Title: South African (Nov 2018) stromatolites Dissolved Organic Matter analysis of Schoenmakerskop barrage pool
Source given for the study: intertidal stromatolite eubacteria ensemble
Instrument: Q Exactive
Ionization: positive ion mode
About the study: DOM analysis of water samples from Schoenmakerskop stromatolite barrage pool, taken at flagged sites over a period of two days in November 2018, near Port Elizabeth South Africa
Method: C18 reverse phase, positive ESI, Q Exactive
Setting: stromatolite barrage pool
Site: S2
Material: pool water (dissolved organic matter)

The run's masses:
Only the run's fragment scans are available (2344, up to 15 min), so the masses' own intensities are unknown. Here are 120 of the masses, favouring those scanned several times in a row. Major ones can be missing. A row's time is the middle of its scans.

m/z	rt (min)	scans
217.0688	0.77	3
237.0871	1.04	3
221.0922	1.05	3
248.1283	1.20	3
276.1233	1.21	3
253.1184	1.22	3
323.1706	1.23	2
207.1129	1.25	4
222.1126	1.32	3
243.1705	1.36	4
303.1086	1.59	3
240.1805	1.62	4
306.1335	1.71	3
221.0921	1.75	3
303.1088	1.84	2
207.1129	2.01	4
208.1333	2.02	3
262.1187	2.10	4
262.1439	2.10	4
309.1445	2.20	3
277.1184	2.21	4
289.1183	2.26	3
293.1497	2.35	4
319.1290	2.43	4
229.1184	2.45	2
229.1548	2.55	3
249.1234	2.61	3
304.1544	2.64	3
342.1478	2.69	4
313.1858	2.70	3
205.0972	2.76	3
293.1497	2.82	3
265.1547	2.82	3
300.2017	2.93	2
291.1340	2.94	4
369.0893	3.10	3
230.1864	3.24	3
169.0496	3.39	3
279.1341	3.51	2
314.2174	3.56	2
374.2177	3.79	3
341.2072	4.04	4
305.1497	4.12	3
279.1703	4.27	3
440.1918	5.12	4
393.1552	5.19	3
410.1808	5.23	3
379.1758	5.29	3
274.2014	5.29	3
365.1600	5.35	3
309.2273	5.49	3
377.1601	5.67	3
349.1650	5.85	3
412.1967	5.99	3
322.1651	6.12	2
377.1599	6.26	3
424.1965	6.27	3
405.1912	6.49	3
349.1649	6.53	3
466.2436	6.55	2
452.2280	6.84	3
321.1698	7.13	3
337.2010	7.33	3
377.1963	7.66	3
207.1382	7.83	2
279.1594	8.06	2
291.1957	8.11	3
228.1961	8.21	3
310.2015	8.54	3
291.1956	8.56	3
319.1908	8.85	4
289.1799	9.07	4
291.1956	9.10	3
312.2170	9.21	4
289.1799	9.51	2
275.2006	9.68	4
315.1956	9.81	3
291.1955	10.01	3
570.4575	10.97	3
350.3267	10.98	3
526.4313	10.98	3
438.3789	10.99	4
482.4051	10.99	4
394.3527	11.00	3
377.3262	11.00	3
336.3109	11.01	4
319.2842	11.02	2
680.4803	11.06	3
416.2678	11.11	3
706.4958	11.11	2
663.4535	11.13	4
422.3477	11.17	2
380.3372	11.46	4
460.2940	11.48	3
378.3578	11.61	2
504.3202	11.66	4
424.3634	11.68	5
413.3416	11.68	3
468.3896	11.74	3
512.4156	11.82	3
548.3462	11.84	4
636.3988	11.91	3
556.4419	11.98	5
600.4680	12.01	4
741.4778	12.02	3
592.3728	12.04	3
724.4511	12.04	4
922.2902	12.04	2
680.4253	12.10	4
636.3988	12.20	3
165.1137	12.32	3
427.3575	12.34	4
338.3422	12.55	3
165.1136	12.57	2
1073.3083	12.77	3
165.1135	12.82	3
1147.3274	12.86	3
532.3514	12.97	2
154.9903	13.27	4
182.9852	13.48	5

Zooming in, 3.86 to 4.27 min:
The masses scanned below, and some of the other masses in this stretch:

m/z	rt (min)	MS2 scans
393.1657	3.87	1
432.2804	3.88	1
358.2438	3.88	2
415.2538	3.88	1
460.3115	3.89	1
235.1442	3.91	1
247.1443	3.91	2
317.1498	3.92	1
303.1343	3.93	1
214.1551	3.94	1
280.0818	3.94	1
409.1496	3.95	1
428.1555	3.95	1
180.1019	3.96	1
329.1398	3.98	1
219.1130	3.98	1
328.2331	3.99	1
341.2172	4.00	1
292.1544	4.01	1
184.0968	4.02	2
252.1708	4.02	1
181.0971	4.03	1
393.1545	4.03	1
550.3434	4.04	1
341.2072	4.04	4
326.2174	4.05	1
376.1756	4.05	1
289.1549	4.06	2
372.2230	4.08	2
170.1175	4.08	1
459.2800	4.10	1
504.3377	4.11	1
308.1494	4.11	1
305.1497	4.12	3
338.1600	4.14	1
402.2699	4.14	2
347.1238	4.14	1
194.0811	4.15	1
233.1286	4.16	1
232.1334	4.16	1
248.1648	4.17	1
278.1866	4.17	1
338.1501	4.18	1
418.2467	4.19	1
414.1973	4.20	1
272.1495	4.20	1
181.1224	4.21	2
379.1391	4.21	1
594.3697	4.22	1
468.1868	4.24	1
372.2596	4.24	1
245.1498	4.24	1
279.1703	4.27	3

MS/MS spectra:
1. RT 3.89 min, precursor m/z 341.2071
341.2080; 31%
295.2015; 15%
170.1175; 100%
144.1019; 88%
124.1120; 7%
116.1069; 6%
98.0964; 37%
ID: Perindoprilat, CCCC(NC(C)C(=O)N1C(C(=O)O)CC2CCCCC21)C(=O)O or a close isomer (C17H28N2O5, [M+H]+).
Assigned peaks:
m/z 98.0964 C6H12N+
m/z 116.1069 C6H14NO+
m/z 124.1120 C8H14N+
m/z 144.1019 C7H14NO2+
m/z 170.1175 C9H16NO2+
m/z 295.2015 C16H27N2O3+
m/z 341.2080 C17H29N2O5+ precursor

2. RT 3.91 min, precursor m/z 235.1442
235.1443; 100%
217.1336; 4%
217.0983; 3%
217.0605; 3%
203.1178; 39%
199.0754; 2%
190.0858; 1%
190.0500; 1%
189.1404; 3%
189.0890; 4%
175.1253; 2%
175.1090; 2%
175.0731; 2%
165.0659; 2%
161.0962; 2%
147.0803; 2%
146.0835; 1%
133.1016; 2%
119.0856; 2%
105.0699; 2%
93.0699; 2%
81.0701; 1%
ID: Best ion formula, uncertain: C13H19N2O2+.
Assigned peaks:
m/z 105.0699 C8H9+
m/z 119.0856 C9H11+
m/z 133.1016 C10H13+
m/z 147.0803 C10H11O+
m/z 161.0962 C11H13O+
m/z 165.0659 C8H9N2O2+
m/z 203.1178 C12H15N2O+
m/z 217.1336 C13H17N2O+
m/z 235.1443 C13H19N2O2+ precursor

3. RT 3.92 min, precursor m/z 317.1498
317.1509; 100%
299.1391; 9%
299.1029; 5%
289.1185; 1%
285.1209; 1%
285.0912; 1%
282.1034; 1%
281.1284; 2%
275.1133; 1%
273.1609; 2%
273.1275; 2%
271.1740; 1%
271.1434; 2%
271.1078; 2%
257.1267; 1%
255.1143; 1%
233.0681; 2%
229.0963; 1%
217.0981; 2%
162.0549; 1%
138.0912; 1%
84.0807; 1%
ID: Composition C17H21N2O4+; not identified further.
Assigned peaks:
m/z 84.0807 C5H10N+
m/z 138.0912 C8H12NO+
m/z 162.0549 C9H8NO2+
m/z 229.0963 C13H13N2O2+
m/z 233.0681 C12H11NO4+•
m/z 271.1078 C15H15N2O3+
m/z 271.1434 C16H19N2O2+
m/z 281.1284 C17H17N2O2+
m/z 289.1185 C15H17N2O4+
m/z 299.1391 C17H19N2O3+
m/z 317.1509 C17H21N2O4+ precursor

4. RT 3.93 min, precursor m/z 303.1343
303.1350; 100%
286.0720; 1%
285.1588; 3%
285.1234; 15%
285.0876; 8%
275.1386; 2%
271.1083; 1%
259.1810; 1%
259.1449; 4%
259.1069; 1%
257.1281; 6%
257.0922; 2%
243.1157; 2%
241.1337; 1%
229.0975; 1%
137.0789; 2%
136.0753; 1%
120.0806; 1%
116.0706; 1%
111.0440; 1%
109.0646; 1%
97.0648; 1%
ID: Composition C16H19N2O4+; not identified further.
Assigned peaks:
m/z 97.0648 C6H9O+
m/z 109.0646 C7H9O+
m/z 111.0440 C6H7O2+
m/z 116.0706 C5H10NO2+
m/z 120.0806 C8H10N+
m/z 136.0753 C8H10NO+
m/z 229.0975 C13H13N2O2+
m/z 241.1337 C15H17N2O+
m/z 257.0922 C14H13N2O3+
m/z 257.1281 C15H17N2O2+
m/z 259.1069 C14H15N2O3+
m/z 259.1449 C15H19N2O2+
m/z 271.1083 C15H15N2O3+
m/z 275.1386 C15H19N2O3+
m/z 285.1234 C16H17N2O3+
m/z 303.1350 C16H19N2O4+ precursor

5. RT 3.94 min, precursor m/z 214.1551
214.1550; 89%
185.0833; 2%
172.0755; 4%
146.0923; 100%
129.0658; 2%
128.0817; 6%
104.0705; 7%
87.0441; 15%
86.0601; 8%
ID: Likely formula C10H19N3O2 ([M+H]+, ion C10H20N3O2+).
Structure candidates for C10H19N3O2 [M+H]+, most likely first:
0.21 CC(C)=CCNC(N)=NCCCC(=O)O
0.10 N-(3-carboxypropyl)-N-(3-methyl-2-butenyl) guanidine, CC(C)=CCN(CCCC(=O)O)C(=N)N
0.06 CC(C)=CCOC(=O)CCCN=C(N)N (in silico)
0.63 none of these
Assigned peaks:
m/z 86.0601 C4H8NO+
m/z 87.0441 C4H7O2+
m/z 104.0705 C4H10NO2+
m/z 128.0817 C5H10N3O+
m/z 146.0923 C5H12N3O2+
m/z 214.1550 C10H20N3O2+ precursor

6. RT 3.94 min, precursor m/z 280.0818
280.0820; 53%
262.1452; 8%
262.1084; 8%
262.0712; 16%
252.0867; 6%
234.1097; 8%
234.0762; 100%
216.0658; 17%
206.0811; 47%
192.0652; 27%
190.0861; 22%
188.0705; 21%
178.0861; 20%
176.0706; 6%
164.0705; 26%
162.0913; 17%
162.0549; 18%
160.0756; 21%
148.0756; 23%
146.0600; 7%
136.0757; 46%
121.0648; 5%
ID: Composition C13H14NO6+; not identified further.
Assigned peaks:
m/z 121.0648 C8H9O+
m/z 136.0757 C8H10NO+
m/z 146.0600 C9H8NO+
m/z 148.0756 C9H10NO+
m/z 160.0756 C10H10NO+
m/z 162.0549 C9H8NO2+
m/z 162.0913 C10H12NO+
m/z 164.0705 C9H10NO2+
m/z 176.0706 C10H10NO2+
m/z 178.0861 C10H12NO2+
m/z 188.0705 C11H10NO2+
m/z 190.0861 C11H12NO2+
m/z 192.0652 C10H10NO3+
m/z 206.0811 C11H12NO3+
m/z 216.0658 C12H10NO3+
m/z 234.0762 C12H12NO4+
m/z 252.0867 C12H14NO5+
m/z 262.0712 C13H12NO5+
m/z 280.0820 C13H14NO6+ precursor

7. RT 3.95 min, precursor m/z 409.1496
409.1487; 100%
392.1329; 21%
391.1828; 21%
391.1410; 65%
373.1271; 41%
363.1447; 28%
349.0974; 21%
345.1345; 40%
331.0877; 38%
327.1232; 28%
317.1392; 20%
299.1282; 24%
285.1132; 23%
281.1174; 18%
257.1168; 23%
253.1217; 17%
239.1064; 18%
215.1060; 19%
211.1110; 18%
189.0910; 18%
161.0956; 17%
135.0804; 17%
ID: Composition C20H25O9+; not identified further.
Assigned peaks:
m/z 135.0804 C9H11O+
m/z 161.0956 C11H13O+
m/z 189.0910 C12H13O2+
m/z 211.1110 C15H15O+
m/z 215.1060 C14H15O2+
m/z 239.1064 C16H15O2+
m/z 253.1217 C17H17O2+
m/z 257.1168 C16H17O3+
m/z 281.1174 C18H17O3+
m/z 299.1282 C18H19O4+
m/z 327.1232 C19H19O5+
m/z 363.1447 C19H23O7+
m/z 373.1271 C20H21O7+
m/z 409.1487 C20H25O9+ precursor

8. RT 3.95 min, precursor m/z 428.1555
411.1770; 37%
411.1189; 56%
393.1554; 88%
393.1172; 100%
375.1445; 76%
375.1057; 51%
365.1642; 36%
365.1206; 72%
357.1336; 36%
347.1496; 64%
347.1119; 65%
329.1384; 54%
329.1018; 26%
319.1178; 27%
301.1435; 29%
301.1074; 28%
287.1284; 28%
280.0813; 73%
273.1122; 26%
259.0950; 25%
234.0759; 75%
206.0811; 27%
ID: Mass differences fit H2O + NH3 to 393.1172. No formula scored well. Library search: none.

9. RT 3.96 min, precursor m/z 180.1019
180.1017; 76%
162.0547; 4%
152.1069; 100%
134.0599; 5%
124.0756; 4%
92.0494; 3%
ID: C10H13NO2, seen as [M+H]+; assigned to fusaric acid, CCCCc1ccc(C(=O)O)nc1. Class: Pyridines and derivatives.
Structure candidates for C10H13NO2 [M+H]+, most likely first:
0.95 fusaric acid, CCCCc1ccc(C(=O)O)nc1
0.05 none of these
Assigned peaks:
m/z 134.0599 C8H8NO+
m/z 152.1069 C9H14NO+
m/z 180.1017 C10H14NO2+ precursor

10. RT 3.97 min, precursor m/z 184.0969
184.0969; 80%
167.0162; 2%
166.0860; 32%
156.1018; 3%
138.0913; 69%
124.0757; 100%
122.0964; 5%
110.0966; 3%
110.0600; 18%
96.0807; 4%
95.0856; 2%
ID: Likely formula C9H13NO3 ([M+H]+, ion C9H14NO3+).
Structure candidates for C9H13NO3 [M+H]+, most likely first:
0.07 CC1(C)OC(=O)C2C(=O)NCCC21
0.04 O=C(O)CC12CCCN1C(=O)CC2 (in silico)
0.89 none of these
Assigned peaks:
m/z 96.0807 C6H10N+
m/z 110.0600 C6H8NO+
m/z 122.0964 C8H12N+
m/z 124.0757 C7H10NO+
m/z 138.0913 C8H12NO+
m/z 166.0860 C9H12NO2+
m/z 184.0969 C9H14NO3+ precursor

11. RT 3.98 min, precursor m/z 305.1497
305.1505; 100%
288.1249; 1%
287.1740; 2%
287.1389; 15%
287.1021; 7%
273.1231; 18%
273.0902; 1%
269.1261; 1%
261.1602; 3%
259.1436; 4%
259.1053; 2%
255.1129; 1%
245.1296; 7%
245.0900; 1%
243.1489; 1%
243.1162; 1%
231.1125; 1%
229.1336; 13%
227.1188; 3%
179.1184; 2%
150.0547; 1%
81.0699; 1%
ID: Composition C16H21N2O4+; not identified further.
Assigned peaks:
m/z 81.0699 C6H9+
m/z 150.0547 C8H8NO2+
m/z 179.1184 C10H15N2O+
m/z 229.1336 C14H17N2O+
m/z 231.1125 C13H15N2O2+
m/z 243.1489 C15H19N2O+
m/z 255.1129 C15H15N2O2+
m/z 259.1436 C15H19N2O2+
m/z 261.1602 C15H21N2O2+
m/z 273.1231 C15H17N2O3+
m/z 287.1389 C16H19N2O3+
m/z 305.1505 C16H21N2O4+ precursor

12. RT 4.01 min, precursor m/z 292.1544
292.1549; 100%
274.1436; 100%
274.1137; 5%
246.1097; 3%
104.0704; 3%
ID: Likely formula C16H21NO4 ([M+H]+, ion C16H22NO4+).
Structure candidates for C16H21NO4 [M+H]+, most likely first:
0.09 O=C1CC2CC3C(=O)C4(O)N5CCCC13C4(C2)C(O)CC5
0.09 O=C1C=C2C(O)(CCCN3CCC4=CCC(O)CC423)CO1
0.82 none of these
Assigned peaks:
m/z 274.1436 C16H20NO3+
m/z 292.1549 C16H22NO4+ precursor

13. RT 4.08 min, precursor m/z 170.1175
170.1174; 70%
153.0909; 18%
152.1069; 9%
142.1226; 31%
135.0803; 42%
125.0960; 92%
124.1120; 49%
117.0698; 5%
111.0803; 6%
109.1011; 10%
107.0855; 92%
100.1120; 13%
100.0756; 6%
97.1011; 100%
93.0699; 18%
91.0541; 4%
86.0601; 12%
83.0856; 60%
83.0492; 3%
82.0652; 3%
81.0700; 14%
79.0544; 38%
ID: Composition C9H16NO2+; not identified further.
Assigned peaks:
m/z 79.0544 C6H7+
m/z 81.0700 C6H9+
m/z 83.0856 C6H11+
m/z 86.0601 C4H8NO+
m/z 93.0699 C7H9+
m/z 97.1011 C7H13+
m/z 100.0756 C5H10NO+
m/z 100.1120 C6H14N+
m/z 107.0855 C8H11+
m/z 109.1011 C8H13+
m/z 111.0803 C7H11O+
m/z 117.0698 C9H9+
m/z 124.1120 C8H14N+
m/z 125.0960 C8H13O+
m/z 135.0803 C9H11O+
m/z 142.1226 C8H16NO+
m/z 152.1069 C9H14NO+
m/z 153.0909 C9H13O2+
m/z 170.1174 C9H16NO2+ precursor

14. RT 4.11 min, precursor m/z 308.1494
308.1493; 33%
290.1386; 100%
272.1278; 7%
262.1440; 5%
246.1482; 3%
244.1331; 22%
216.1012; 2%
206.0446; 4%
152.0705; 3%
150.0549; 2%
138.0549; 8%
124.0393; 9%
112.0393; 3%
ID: Likely formula C16H21NO5 ([M+H]+, ion C16H22NO5+).
Assigned peaks:
m/z 124.0393 C6H6NO2+
m/z 138.0549 C7H8NO2+
m/z 206.0446 C10H8NO4+
m/z 244.1331 C15H18NO2+
m/z 262.1440 C15H20NO3+
m/z 272.1278 C16H18NO3+
m/z 290.1386 C16H20NO4+
m/z 308.1493 C16H22NO5+ precursor

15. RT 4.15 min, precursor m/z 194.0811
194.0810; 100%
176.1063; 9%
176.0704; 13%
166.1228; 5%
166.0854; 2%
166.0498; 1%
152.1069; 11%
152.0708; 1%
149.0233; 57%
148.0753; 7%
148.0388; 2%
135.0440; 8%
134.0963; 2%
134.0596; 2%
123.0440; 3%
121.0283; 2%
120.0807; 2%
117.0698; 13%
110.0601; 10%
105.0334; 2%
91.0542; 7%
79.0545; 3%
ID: Likely formula C10H11NO3 ([M+H]+, ion C10H12NO3+).
Assigned peaks:
m/z 79.0545 C6H7+
m/z 91.0542 C7H7+
m/z 105.0334 C7H5O+
m/z 110.0601 C6H8NO+
m/z 117.0698 C9H9+
m/z 123.0440 C7H7O2+
m/z 135.0440 C8H7O2+
m/z 148.0753 C9H10NO+
m/z 149.0233 C8H5O3+
m/z 176.0704 C10H10NO2+
m/z 194.0810 C10H12NO3+ precursor

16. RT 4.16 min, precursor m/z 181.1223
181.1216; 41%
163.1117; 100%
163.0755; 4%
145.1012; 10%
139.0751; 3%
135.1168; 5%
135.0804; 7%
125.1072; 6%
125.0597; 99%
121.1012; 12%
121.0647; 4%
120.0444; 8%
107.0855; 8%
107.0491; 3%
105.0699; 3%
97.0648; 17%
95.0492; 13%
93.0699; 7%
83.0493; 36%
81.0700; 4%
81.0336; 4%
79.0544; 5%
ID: Composition C11H17O2+; not identified further.
Assigned peaks:
m/z 79.0544 C6H7+
m/z 83.0493 C5H7O+
m/z 93.0699 C7H9+
m/z 95.0492 C6H7O+
m/z 97.0648 C6H9O+
m/z 107.0855 C8H11+
m/z 121.0647 C8H9O+
m/z 125.0597 C7H9O2+
m/z 135.0804 C9H11O+
m/z 135.1168 C10H15+
m/z 145.1012 C11H13+
m/z 163.1117 C11H15O+
m/z 181.1216 C11H17O2+ precursor

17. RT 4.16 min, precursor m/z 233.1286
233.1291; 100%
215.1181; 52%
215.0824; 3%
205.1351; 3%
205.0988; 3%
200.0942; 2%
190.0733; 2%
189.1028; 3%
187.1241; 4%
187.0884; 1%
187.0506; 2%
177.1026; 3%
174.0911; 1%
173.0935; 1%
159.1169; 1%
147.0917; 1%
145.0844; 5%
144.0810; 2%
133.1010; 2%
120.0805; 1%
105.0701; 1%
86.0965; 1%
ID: Likely formula C13H16N2O2 ([M+H]+, ion C13H17N2O2+).
Assigned peaks:
m/z 133.1010 C10H13+
m/z 144.0810 C10H10N+
m/z 177.1026 C10H13N2O+
m/z 189.1028 C11H13N2O+
m/z 215.1181 C13H15N2O+
m/z 233.1291 C13H17N2O2+ precursor

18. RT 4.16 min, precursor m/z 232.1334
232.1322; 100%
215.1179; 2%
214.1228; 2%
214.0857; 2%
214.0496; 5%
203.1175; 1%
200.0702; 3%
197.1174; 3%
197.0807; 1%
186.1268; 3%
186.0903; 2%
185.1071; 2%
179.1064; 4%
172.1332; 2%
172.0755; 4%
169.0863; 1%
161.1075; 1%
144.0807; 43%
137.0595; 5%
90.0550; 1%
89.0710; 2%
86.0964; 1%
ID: Likely formula C14H17NO2 ([M+H]+, ion C14H18NO2+).
Assigned peaks:
m/z 137.0595 C8H9O2+
m/z 144.0807 C10H10N+
m/z 172.0755 C11H10NO+
m/z 179.1064 C11H15O2+
m/z 186.0903 C12H12NO+
m/z 186.1268 C13H16N+
m/z 214.1228 C14H16NO+
m/z 232.1322 C14H18NO2+ precursor

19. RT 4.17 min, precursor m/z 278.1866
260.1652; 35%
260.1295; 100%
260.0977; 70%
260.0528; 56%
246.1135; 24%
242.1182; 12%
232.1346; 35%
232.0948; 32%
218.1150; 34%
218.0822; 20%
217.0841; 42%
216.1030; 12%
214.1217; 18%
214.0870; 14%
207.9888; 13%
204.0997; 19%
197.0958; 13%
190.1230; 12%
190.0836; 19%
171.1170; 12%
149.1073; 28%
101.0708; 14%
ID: Small ions: 171.1170 C13H15+, 149.1073 C9H13N2+, 101.0708 C4H9N2O+. No formula scored well. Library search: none.

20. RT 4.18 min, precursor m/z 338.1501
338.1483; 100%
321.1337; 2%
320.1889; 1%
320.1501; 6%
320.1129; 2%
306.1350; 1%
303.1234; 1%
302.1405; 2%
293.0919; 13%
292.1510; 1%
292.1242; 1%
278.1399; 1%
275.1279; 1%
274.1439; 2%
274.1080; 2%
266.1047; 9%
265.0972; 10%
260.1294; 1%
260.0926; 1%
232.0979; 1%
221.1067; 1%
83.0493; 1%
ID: [M+H]+ of C19H19N3O3; probably Zolpidem carboxylic acid, Cc1ccc2nc(-c3ccc(C(=O)O)cc3)c(CC(=O)N(C)C)n2c1 or a near isomer.
Structure candidates for C19H19N3O3 [M+H]+, most likely first:
0.18 Zolpidem carboxylic acid, Cc1ccc2nc(-c3ccc(C(=O)O)cc3)c(CC(=O)N(C)C)n2c1
0.15 Cc1ccc(-c2nc3ccc(C(=O)O)cn3c2CC(=O)N(C)C)cc1
0.67 none of these
Assigned peaks:
m/z 83.0493 C5H7O+
m/z 221.1067 C15H13N2+
m/z 265.0972 C16H13N2O2+
m/z 266.1047 C16H14N2O2+•
m/z 293.0919 C17H13N2O3+
m/z 338.1483 C19H20N3O3+ precursor

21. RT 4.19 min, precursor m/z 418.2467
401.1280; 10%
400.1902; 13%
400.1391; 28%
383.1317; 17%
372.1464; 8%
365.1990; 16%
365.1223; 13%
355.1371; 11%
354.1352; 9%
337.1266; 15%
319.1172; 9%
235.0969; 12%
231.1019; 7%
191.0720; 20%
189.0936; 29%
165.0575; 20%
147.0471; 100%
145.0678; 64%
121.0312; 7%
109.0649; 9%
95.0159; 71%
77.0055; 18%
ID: Small ions: 109.0649 C7H9O+. No formula scored well. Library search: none.

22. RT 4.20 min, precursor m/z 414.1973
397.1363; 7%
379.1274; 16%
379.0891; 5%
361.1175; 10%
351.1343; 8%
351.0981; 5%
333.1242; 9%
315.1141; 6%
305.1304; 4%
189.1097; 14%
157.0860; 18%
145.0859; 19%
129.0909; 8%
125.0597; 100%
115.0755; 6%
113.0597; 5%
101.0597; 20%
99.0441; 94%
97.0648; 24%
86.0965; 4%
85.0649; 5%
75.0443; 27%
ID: Likely formula C16H28O11 ([M+NH4]+, ion C16H32NO11+).
Assigned peaks:
m/z 75.0443 C3H7O2+
m/z 85.0649 C5H9O+
m/z 97.0648 C6H9O+
m/z 99.0441 C5H7O2+
m/z 101.0597 C5H9O2+
m/z 113.0597 C6H9O2+
m/z 115.0755 C6H11O2+
m/z 125.0597 C7H9O2+
m/z 129.0909 C7H13O2+
m/z 145.0859 C7H13O3+
m/z 157.0860 C8H13O3+

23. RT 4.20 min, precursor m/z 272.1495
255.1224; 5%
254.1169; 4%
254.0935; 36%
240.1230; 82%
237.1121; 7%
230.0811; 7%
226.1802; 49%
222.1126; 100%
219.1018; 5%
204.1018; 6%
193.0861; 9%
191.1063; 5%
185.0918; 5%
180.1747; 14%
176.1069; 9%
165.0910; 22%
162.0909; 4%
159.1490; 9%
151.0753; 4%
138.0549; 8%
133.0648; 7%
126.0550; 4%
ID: Likely formula C13H21NO5 ([M+H]+, ion C13H22NO5+).
Assigned peaks:
m/z 126.0550 C6H8NO2+
m/z 133.0648 C9H9O+
m/z 138.0549 C7H8NO2+
m/z 162.0909 C10H12NO+
m/z 165.0910 C10H13O2+
m/z 176.1069 C11H14NO+
m/z 191.1063 C12H15O2+
m/z 193.0861 C11H13O3+
m/z 204.1018 C12H14NO2+
m/z 219.1018 C13H15O3+
m/z 222.1126 C12H16NO3+
m/z 237.1121 C13H17O4+
m/z 240.1230 C12H18NO4+
m/z 255.1224 C13H19O5+

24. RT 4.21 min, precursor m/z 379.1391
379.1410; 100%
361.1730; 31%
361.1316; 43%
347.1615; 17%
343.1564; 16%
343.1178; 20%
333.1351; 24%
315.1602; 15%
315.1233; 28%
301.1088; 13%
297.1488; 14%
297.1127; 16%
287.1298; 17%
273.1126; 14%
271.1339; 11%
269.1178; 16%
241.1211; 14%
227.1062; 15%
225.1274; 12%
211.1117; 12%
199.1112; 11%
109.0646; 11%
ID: Mass differences fit 2 H2O to 343.1178, CH2O2 + H2O to 315.1233. Small ions: 109.0646 C7H9O+. No formula scored well. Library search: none.

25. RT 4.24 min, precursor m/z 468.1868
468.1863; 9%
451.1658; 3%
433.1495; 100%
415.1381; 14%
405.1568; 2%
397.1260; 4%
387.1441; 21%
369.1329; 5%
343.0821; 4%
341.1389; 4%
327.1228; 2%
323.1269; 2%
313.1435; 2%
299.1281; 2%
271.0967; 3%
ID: Likely formula C22H26O10 ([M+NH4]+, ion C22H30NO10+).
Assigned peaks:
m/z 341.1389 C20H21O5+
m/z 369.1329 C21H21O6+
m/z 387.1441 C21H23O7+
m/z 415.1381 C22H23O8+
m/z 433.1495 C22H25O9+
m/z 468.1863 C22H30NO10+ precursor

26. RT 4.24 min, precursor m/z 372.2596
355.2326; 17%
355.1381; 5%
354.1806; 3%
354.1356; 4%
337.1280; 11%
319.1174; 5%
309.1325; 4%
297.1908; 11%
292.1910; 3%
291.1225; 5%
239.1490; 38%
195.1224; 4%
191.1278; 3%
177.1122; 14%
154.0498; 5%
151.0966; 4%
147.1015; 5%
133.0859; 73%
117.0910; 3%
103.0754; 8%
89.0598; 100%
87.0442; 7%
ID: Likely formula C16H34O8 ([M+NH4]+, ion C16H38NO8+).
Structure candidates for C16H34O8 [M+NH4]+, most likely first:
0.10 CC(CO)OCC(C)OCCOCCOCCOCCOCCO (in silico)
0.06 CC(O)COC(C)COCCOCCOCCOCCOCCO (in silico)
0.84 none of these
Assigned peaks:
m/z 87.0442 C4H7O2+
m/z 89.0598 C4H9O2+
m/z 103.0754 C5H11O2+
m/z 133.0859 C6H13O3+
m/z 147.1015 C7H15O3+
m/z 151.0966 C6H15O4+
m/z 154.0498 C7H8NO3+
m/z 177.1122 C8H17O4+
m/z 195.1224 C8H19O5+
m/z 239.1490 C10H23O6+
m/z 297.1908 C13H29O7+
m/z 355.2326 C16H35O8+

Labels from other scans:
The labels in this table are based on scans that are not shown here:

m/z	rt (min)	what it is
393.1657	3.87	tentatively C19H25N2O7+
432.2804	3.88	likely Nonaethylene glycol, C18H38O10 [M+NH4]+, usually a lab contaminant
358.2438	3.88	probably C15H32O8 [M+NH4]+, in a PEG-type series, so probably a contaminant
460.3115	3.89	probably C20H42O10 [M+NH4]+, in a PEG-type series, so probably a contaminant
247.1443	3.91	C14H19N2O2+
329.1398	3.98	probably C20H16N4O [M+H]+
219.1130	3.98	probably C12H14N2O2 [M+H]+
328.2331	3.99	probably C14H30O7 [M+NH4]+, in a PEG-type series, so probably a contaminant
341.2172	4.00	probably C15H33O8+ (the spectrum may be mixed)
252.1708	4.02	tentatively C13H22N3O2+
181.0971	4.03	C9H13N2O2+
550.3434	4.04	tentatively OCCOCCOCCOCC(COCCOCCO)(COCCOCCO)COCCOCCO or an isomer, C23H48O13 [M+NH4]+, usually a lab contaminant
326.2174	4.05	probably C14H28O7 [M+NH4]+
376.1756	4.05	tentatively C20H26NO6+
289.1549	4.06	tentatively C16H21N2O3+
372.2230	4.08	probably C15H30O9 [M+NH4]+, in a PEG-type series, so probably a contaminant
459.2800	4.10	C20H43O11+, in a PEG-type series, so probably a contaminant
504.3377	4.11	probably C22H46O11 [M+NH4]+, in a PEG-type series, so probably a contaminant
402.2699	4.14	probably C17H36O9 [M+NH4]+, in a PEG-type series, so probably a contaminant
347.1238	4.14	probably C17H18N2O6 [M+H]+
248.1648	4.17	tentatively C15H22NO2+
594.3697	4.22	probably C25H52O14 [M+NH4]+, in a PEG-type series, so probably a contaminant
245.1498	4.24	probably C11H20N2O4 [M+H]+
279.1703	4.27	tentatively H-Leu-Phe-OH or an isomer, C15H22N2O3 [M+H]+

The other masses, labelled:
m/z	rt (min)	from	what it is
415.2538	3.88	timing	probably [M+H]+ of the molecule that gives 432.2804 (likely Nonaethylene glycol), usually a lab contaminant
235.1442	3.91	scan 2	tentatively C13H19N2O2+
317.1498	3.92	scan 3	C17H21N2O4+
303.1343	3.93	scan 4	C16H19N2O4+
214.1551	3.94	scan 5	probably C10H19N3O2 [M+H]+
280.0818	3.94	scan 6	C13H14NO6+
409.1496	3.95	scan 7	C20H25O9+
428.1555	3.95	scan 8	unlabelled
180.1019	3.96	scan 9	fusaric acid, C10H13NO2 [M+H]+
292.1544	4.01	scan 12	probably C16H21NO4 [M+H]+
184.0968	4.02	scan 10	probably C9H13NO3 [M+H]+
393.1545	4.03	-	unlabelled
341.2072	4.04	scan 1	Perindoprilat or an isomer, C17H28N2O5 [M+H]+
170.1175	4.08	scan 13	C9H16NO2+
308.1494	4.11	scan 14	probably C16H21NO5 [M+H]+
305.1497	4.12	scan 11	C16H21N2O4+
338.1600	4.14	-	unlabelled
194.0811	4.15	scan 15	probably C10H11NO3 [M+H]+
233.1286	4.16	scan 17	probably C13H16N2O2 [M+H]+
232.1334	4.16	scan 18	probably C14H17NO2 [M+H]+
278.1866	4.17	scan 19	unlabelled
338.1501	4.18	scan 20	likely Zolpidem carboxylic acid or an isomer, C19H19N3O3 [M+H]+
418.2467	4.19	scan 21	unlabelled
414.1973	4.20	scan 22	probably C16H28O11 [M+NH4]+
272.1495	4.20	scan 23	probably C13H21NO5 [M+H]+
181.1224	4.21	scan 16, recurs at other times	C11H17O2+ (perhaps background, or a peak's tail)
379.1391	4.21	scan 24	unlabelled
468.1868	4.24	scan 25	probably C22H26O10 [M+NH4]+
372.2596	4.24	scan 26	probably C16H34O8 [M+NH4]+, in a PEG-type series, so probably a contaminant

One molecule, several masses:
- At 3.88 min, 2 masses probably come from one molecule, likely Nonaethylene glycol (C18H38O10), usually a lab contaminant: 432.2804 [M+NH4]+ and 415.2538 [M+H]+.